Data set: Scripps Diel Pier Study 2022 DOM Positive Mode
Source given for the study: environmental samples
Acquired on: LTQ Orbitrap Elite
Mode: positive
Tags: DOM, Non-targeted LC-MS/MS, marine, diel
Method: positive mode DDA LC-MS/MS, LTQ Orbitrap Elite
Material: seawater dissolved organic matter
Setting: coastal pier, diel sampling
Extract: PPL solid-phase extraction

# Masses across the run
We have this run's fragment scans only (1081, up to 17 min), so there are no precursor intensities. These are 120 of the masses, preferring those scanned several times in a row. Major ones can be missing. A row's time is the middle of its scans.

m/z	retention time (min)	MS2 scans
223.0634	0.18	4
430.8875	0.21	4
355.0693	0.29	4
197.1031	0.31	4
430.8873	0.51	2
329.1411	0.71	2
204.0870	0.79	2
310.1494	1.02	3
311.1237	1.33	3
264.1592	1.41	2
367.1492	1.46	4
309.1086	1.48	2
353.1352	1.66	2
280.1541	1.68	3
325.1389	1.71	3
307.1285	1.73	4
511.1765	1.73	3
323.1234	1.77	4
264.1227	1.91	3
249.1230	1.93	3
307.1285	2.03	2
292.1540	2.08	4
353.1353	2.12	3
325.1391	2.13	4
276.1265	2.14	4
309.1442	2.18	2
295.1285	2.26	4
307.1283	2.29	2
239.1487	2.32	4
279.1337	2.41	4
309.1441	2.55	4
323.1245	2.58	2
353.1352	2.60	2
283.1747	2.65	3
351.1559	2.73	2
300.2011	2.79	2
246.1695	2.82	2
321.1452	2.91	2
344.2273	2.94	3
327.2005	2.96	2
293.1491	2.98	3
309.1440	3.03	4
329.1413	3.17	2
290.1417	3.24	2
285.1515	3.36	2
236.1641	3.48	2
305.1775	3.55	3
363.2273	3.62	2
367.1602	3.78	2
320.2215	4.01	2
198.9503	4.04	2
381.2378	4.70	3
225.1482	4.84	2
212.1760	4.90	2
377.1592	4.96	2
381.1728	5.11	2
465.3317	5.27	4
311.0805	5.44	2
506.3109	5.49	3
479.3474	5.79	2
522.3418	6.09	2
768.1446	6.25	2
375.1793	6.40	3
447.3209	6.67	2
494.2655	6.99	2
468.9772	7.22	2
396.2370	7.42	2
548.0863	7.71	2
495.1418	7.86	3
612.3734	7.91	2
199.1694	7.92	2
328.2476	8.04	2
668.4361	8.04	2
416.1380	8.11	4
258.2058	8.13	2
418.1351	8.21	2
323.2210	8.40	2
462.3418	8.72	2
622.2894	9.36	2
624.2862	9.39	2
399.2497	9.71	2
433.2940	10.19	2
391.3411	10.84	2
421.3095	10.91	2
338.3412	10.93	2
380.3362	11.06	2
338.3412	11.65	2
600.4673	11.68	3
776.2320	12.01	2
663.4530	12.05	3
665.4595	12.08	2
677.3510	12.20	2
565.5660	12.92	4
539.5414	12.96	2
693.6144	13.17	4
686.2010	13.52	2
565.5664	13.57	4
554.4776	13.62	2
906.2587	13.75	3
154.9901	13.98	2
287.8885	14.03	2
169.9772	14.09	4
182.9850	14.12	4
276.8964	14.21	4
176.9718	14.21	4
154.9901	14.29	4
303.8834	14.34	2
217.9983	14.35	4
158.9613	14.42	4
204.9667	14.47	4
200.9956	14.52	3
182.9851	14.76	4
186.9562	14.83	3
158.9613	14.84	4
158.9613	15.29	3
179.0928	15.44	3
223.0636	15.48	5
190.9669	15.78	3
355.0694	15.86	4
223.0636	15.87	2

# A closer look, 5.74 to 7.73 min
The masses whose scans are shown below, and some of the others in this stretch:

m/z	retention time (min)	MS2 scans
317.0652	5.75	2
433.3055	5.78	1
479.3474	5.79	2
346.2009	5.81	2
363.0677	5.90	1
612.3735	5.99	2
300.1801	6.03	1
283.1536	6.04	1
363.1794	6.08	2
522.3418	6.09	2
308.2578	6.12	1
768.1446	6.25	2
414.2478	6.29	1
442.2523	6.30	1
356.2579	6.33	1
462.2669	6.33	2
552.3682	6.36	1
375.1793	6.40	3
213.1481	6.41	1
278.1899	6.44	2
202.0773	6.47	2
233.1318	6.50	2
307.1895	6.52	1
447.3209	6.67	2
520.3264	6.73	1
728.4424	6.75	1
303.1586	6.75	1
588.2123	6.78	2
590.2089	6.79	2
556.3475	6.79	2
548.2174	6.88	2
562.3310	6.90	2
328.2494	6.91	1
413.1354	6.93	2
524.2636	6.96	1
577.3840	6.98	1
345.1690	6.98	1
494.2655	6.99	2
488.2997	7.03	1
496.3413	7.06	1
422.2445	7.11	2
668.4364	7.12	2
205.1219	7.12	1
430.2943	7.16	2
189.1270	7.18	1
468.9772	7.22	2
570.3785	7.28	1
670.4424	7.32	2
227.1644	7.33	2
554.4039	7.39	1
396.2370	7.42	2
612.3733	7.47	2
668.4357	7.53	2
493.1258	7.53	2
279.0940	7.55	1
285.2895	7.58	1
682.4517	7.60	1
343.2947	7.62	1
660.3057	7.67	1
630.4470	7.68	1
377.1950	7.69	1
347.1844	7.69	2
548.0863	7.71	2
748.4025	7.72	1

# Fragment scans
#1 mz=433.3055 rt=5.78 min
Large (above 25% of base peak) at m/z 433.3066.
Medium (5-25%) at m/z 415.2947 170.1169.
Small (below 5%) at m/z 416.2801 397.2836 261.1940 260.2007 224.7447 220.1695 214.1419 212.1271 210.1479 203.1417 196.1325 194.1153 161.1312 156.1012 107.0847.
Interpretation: Fragments: 415.2947 C25H39N2O3+, 196.1325 C11H18NO2+, 170.1169 C9H16NO2+, 156.1012 C8H14NO2+. The ion is C25H41N2O4+. Confidence 1.00.

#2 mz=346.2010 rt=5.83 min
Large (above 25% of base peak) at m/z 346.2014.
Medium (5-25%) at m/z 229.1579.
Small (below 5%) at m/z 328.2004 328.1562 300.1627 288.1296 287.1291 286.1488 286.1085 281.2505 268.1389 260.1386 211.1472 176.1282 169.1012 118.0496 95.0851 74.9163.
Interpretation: Fragment formulas: 229.1579 C16H21O+, 169.1012 C13H13+, 118.0496 C4H8NO3+, 95.0851 C7H11+. The ion is C20H28NO4+. Confidence 0.98.

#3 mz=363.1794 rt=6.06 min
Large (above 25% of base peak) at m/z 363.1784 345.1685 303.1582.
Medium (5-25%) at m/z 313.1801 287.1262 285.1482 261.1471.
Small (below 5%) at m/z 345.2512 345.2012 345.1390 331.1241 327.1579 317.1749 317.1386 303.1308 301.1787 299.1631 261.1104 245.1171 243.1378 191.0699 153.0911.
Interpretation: Fragment formulas: 345.1685 C20H25O5+, 303.1582 C18H23O4+, 287.1262 C17H19O4+, 285.1482 C18H21O3+, 261.1471 C16H21O3+, 243.1378 C16H19O2+. C20H27O6+; most likely C20H26O6 as [M+H]+. No structure assigned. Confidence 0.97.

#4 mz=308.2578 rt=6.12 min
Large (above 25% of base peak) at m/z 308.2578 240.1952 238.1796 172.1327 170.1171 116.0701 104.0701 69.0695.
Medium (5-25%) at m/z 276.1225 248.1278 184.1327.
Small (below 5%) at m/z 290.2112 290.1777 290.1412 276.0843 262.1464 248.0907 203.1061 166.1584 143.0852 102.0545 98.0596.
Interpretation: Assigned ions: 240.1952 C14H26NO2+, 238.1796 C14H24NO2+, 172.1327 C9H18NO2+. The ion is C19H34NO2+. Confidence 1.00.

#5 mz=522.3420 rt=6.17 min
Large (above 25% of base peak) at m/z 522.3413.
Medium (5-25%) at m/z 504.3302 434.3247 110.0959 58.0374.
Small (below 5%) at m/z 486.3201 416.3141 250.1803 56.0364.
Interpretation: Peaks explained: 504.3302 C29H46NO6+, 434.3247 C26H44NO4+, 110.0959 C7H12N+. Ion formula probably C29H48NO7+. Confidence 0.70.

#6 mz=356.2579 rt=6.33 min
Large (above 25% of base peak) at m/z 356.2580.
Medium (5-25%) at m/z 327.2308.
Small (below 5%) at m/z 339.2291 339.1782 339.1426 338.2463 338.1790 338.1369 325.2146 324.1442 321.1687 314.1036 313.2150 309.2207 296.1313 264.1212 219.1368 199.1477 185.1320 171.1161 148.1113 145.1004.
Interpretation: Peaks explained: 338.2463 C23H32NO+, 327.2308 C22H31O2+, 325.2146 C22H29O2+, 185.1320 C14H17+, 148.1113 C10H14N+, 145.1004 C11H13+. C23H34NO2+; most likely C23H33NO2 as [M+H]+. No structure assigned. Confidence 0.72.

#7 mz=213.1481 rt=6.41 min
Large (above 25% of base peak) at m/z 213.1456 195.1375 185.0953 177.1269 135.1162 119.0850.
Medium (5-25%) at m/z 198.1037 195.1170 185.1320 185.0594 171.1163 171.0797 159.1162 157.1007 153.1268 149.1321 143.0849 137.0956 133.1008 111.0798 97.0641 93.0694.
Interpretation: Peaks explained: 195.1375 C12H19O2+, 177.1269 C12H17O+, 135.1162 C10H15+, 119.0850 C9H11+. The ion is C12H21O3+. Confidence 0.95.

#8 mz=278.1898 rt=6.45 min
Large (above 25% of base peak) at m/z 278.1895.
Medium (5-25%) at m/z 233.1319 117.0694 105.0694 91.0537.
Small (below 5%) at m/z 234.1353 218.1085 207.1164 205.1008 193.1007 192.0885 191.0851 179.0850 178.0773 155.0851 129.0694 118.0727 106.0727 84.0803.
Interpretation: Fragment formulas: 233.1319 C18H17+, 117.0694 C9H9+, 105.0694 C8H9+, 91.0537 C7H7+. [M+H]+, C20H23N, CN(C)CCC=C1c2ccccc2CCc2ccccc21, Amitriptyline [level 2] No standard was run, so an isomer is possible.

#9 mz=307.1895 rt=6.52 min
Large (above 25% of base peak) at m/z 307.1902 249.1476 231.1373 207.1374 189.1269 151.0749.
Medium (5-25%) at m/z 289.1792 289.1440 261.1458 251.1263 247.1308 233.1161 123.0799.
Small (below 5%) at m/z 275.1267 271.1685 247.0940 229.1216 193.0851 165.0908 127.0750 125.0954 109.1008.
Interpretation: Peaks explained: 207.1374 C13H19O2+, 151.0749 C9H11O2+. The ion is C18H27O4+. Confidence 0.98.

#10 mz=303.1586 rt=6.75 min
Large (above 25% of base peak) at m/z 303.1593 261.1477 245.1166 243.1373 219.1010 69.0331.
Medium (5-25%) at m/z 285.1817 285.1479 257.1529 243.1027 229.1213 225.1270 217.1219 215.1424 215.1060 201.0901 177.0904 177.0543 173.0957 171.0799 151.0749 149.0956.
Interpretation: Assigned product ions: 285.1479 C18H21O3+, 261.1477 C16H21O3+, 245.1166 C15H17O3+, 243.1373 C16H19O2+, 219.1010 C13H15O3+, 69.0331 C4H5O+. The ion is C18H23O4+. Confidence 1.00.

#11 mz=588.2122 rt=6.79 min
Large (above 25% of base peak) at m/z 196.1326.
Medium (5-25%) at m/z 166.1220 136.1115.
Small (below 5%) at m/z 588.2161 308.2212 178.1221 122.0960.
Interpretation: Peaks explained: 308.2212 C18H30NO3+, 196.1326 C11H18NO2+, 166.1220 C10H16NO+, 136.1115 C9H14N+. Level 4: C22H38NO17+.

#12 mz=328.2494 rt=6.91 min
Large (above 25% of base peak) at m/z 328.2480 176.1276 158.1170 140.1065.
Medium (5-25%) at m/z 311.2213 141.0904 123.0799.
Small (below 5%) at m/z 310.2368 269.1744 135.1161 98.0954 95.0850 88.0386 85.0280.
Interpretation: Neutral losses: NH3 to 311.2213. Low-mass fragments fit 158.1170 C8H16NO2+, 141.0904 C8H13O2+, 140.1065 C8H14NO+, 123.0799 C8H11O+.

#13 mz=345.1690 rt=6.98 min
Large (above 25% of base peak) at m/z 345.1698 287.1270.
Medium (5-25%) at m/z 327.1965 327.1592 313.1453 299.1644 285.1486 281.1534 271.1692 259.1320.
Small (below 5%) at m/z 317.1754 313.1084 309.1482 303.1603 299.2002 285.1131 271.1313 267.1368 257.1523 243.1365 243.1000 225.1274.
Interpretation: Neutral losses: 2 H2O to 309.1482, CH2O2 + H2O to 281.1534, C2H2O3 to 271.1692. Assigned ions: 287.1270 C17H19O4+, 259.1320 C16H19O3+. The ion is C20H25O5+.

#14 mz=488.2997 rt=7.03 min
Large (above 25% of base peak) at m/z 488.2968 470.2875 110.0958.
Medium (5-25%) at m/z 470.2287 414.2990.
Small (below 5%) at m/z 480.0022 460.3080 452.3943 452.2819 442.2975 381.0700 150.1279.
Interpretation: The ion is C28H42NO6+. Confidence 0.98.

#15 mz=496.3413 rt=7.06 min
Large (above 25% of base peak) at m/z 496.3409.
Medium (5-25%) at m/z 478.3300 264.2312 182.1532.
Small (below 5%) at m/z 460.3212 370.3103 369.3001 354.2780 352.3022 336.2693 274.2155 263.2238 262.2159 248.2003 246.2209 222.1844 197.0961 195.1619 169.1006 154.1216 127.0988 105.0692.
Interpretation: Assigned product ions: 478.3300 C31H44NO3+, 354.2780 C24H36NO+, 264.2312 C17H30NO+, 182.1532 C11H20NO+. The ion is C31H46NO4+. Confidence 0.94.

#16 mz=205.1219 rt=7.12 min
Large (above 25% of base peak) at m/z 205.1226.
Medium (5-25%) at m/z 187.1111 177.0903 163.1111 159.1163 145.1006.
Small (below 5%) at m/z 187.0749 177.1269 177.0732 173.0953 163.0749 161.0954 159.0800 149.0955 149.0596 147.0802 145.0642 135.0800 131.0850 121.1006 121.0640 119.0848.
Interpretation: Fragment formulas: 159.1163 C12H15+, 145.1006 C11H13+. The ion is C13H17O2+. Confidence 1.00.

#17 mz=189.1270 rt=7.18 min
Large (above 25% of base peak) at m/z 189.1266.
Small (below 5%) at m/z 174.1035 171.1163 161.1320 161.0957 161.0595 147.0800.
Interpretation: Neutral losses: H2O to 171.1163, CO to 161.1320, C2H4 to 161.0957, C3H6 to 147.0800. The ion is C13H17O+. A better scan would help confirm this. Confidence 0.98.

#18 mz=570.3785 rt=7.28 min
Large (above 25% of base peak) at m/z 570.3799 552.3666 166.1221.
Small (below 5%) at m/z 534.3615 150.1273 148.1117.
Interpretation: Assigned product ions: 552.3666 C34H50NO5+, 166.1221 C10H16NO+. Level 4: C34H52NO6+.

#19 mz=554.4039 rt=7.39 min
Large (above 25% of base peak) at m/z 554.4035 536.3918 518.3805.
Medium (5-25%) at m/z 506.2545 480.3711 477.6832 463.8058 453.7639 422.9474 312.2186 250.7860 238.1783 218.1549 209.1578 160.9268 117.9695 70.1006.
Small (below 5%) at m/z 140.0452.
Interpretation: Neutral losses: H2O to 536.3918, 2 H2O to 518.3805. Assigned ions: 536.3918 C31H54NO6+, 518.3805 C31H52NO5+, 238.1783 C14H24NO2+. Ion formula probably C31H56NO7+.

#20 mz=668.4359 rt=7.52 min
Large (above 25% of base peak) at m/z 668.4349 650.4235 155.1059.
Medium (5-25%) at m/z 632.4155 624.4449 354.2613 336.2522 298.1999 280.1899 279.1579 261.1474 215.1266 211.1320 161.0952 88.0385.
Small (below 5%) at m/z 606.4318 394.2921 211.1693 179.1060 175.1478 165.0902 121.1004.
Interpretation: Fragments: 650.4235 C36H60NO9+, 298.1999 C16H28NO4+, 279.1579 C16H23O4+, 261.1474 C16H21O3+, 211.1320 C12H19O3+, 155.1059 C9H15O2+. Ion formula probably C36H62NO10+. Confidence 0.82.

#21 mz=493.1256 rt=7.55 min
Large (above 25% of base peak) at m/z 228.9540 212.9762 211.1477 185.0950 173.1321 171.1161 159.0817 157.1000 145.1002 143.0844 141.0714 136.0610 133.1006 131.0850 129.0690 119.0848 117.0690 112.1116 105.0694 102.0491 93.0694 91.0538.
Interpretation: Low-mass fragments fit 145.1002 C11H13+, 133.1006 C10H13+, 131.0850 C10H11+, 117.0690 C9H9+, 93.0694 C7H9+.

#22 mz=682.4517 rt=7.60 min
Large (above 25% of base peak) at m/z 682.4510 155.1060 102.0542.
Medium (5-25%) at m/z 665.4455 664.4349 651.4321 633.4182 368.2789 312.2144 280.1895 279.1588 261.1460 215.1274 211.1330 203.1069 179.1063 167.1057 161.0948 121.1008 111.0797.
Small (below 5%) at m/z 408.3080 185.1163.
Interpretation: Fragments: 368.2789 C21H38NO4+, 279.1588 C16H23O4+, 215.1274 C11H19O4+, 161.0948 C11H13O+, 155.1060 C9H15O2+, 102.0542 C4H8NO2+. Ion formula probably C37H64NO10+. Confidence 0.82.

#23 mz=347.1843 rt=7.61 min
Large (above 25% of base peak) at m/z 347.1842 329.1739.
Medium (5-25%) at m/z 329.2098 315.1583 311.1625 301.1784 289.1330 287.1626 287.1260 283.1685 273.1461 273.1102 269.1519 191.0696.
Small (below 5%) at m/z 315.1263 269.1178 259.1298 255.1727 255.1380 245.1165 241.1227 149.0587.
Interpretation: Peaks explained: 329.1739 C20H25O4+, 315.1583 C19H23O4+, 301.1784 C19H25O3+, 287.1626 C18H23O3+, 273.1102 C16H17O4+, 269.1519 C18H21O2+. The ion is C20H27O5+. Confidence 0.99.

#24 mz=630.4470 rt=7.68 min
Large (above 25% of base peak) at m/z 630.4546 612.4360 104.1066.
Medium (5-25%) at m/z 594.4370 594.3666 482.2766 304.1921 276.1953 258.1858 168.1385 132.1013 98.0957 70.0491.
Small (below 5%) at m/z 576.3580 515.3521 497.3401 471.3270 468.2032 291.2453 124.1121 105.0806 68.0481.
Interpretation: Neutral losses: H2O to 612.4360. Tentative formulas, best first: C36H60N3O6+ 0.66. Top candidate: [M+H]+ of C36H59N3O6. Under C36H60N3O6+: fragment formulas: 612.4360 C36H58N3O5+, 132.1013 C6H14NO2+, 104.1066 C5H14NO+, 98.0957 C6H12N+.

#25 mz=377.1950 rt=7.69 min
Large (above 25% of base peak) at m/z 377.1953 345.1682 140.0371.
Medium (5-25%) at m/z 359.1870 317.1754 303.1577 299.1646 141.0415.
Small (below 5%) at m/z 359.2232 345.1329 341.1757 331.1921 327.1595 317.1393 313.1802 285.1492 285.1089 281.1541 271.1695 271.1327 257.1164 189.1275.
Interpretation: Neutral losses: CH4O to 345.1682. The ion is C21H29O6+. A better scan would help confirm this.

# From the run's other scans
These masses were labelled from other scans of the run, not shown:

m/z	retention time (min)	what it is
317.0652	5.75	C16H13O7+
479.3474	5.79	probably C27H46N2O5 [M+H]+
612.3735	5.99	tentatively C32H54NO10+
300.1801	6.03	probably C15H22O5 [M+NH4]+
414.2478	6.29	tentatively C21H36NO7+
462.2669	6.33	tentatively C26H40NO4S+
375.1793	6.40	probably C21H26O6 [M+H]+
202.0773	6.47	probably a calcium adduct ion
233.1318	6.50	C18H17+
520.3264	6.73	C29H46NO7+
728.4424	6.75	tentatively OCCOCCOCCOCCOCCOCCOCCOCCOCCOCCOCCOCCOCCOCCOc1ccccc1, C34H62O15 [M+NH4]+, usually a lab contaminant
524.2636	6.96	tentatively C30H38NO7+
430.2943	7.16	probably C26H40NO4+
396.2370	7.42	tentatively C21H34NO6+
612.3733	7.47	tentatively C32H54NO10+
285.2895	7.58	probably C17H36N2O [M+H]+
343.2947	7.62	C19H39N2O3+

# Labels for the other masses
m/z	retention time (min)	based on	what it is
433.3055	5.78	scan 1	C25H41N2O4+
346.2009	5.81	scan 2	C20H28NO4+
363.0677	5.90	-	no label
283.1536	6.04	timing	probably [M+H]+ of the molecule that gives 300.1801 (C15H22O5)
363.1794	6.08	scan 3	probably C20H26O6 [M+H]+
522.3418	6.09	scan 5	tentatively C29H48NO7+
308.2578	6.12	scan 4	C19H34NO2+
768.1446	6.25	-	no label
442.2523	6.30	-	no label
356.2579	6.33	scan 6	probably C23H33NO2 [M+H]+
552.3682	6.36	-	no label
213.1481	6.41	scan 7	C12H21O3+
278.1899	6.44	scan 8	putatively Amitriptyline, C20H23N [M+H]+
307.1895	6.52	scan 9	C18H27O4+
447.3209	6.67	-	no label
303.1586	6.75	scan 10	C18H23O4+
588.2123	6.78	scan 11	C22H38NO17+
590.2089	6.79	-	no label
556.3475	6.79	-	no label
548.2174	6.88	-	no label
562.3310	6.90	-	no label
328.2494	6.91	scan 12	no label
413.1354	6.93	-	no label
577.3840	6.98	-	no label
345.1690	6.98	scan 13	probably C20H25O5+
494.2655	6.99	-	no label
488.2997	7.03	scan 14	C28H42NO6+
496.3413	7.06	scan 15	C31H46NO4+
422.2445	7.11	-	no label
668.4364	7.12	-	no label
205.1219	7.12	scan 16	C13H17O2+
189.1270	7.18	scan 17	probably C13H17O+
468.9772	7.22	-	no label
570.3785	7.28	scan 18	C34H52NO6+
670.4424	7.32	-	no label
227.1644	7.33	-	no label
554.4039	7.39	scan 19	tentatively C31H56NO7+
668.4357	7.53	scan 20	tentatively C36H62NO10+
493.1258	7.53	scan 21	no label
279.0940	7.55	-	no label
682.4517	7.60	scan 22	tentatively C37H64NO10+
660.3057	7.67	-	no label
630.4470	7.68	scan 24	no label
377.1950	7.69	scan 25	probably C21H29O6+
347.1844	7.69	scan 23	C20H27O5+
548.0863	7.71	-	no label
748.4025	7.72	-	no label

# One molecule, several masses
- At 6.03 min, 2 masses probably come from one molecule, C15H22O5: 300.1801 [M+NH4]+ and 283.1536 [M+H]+.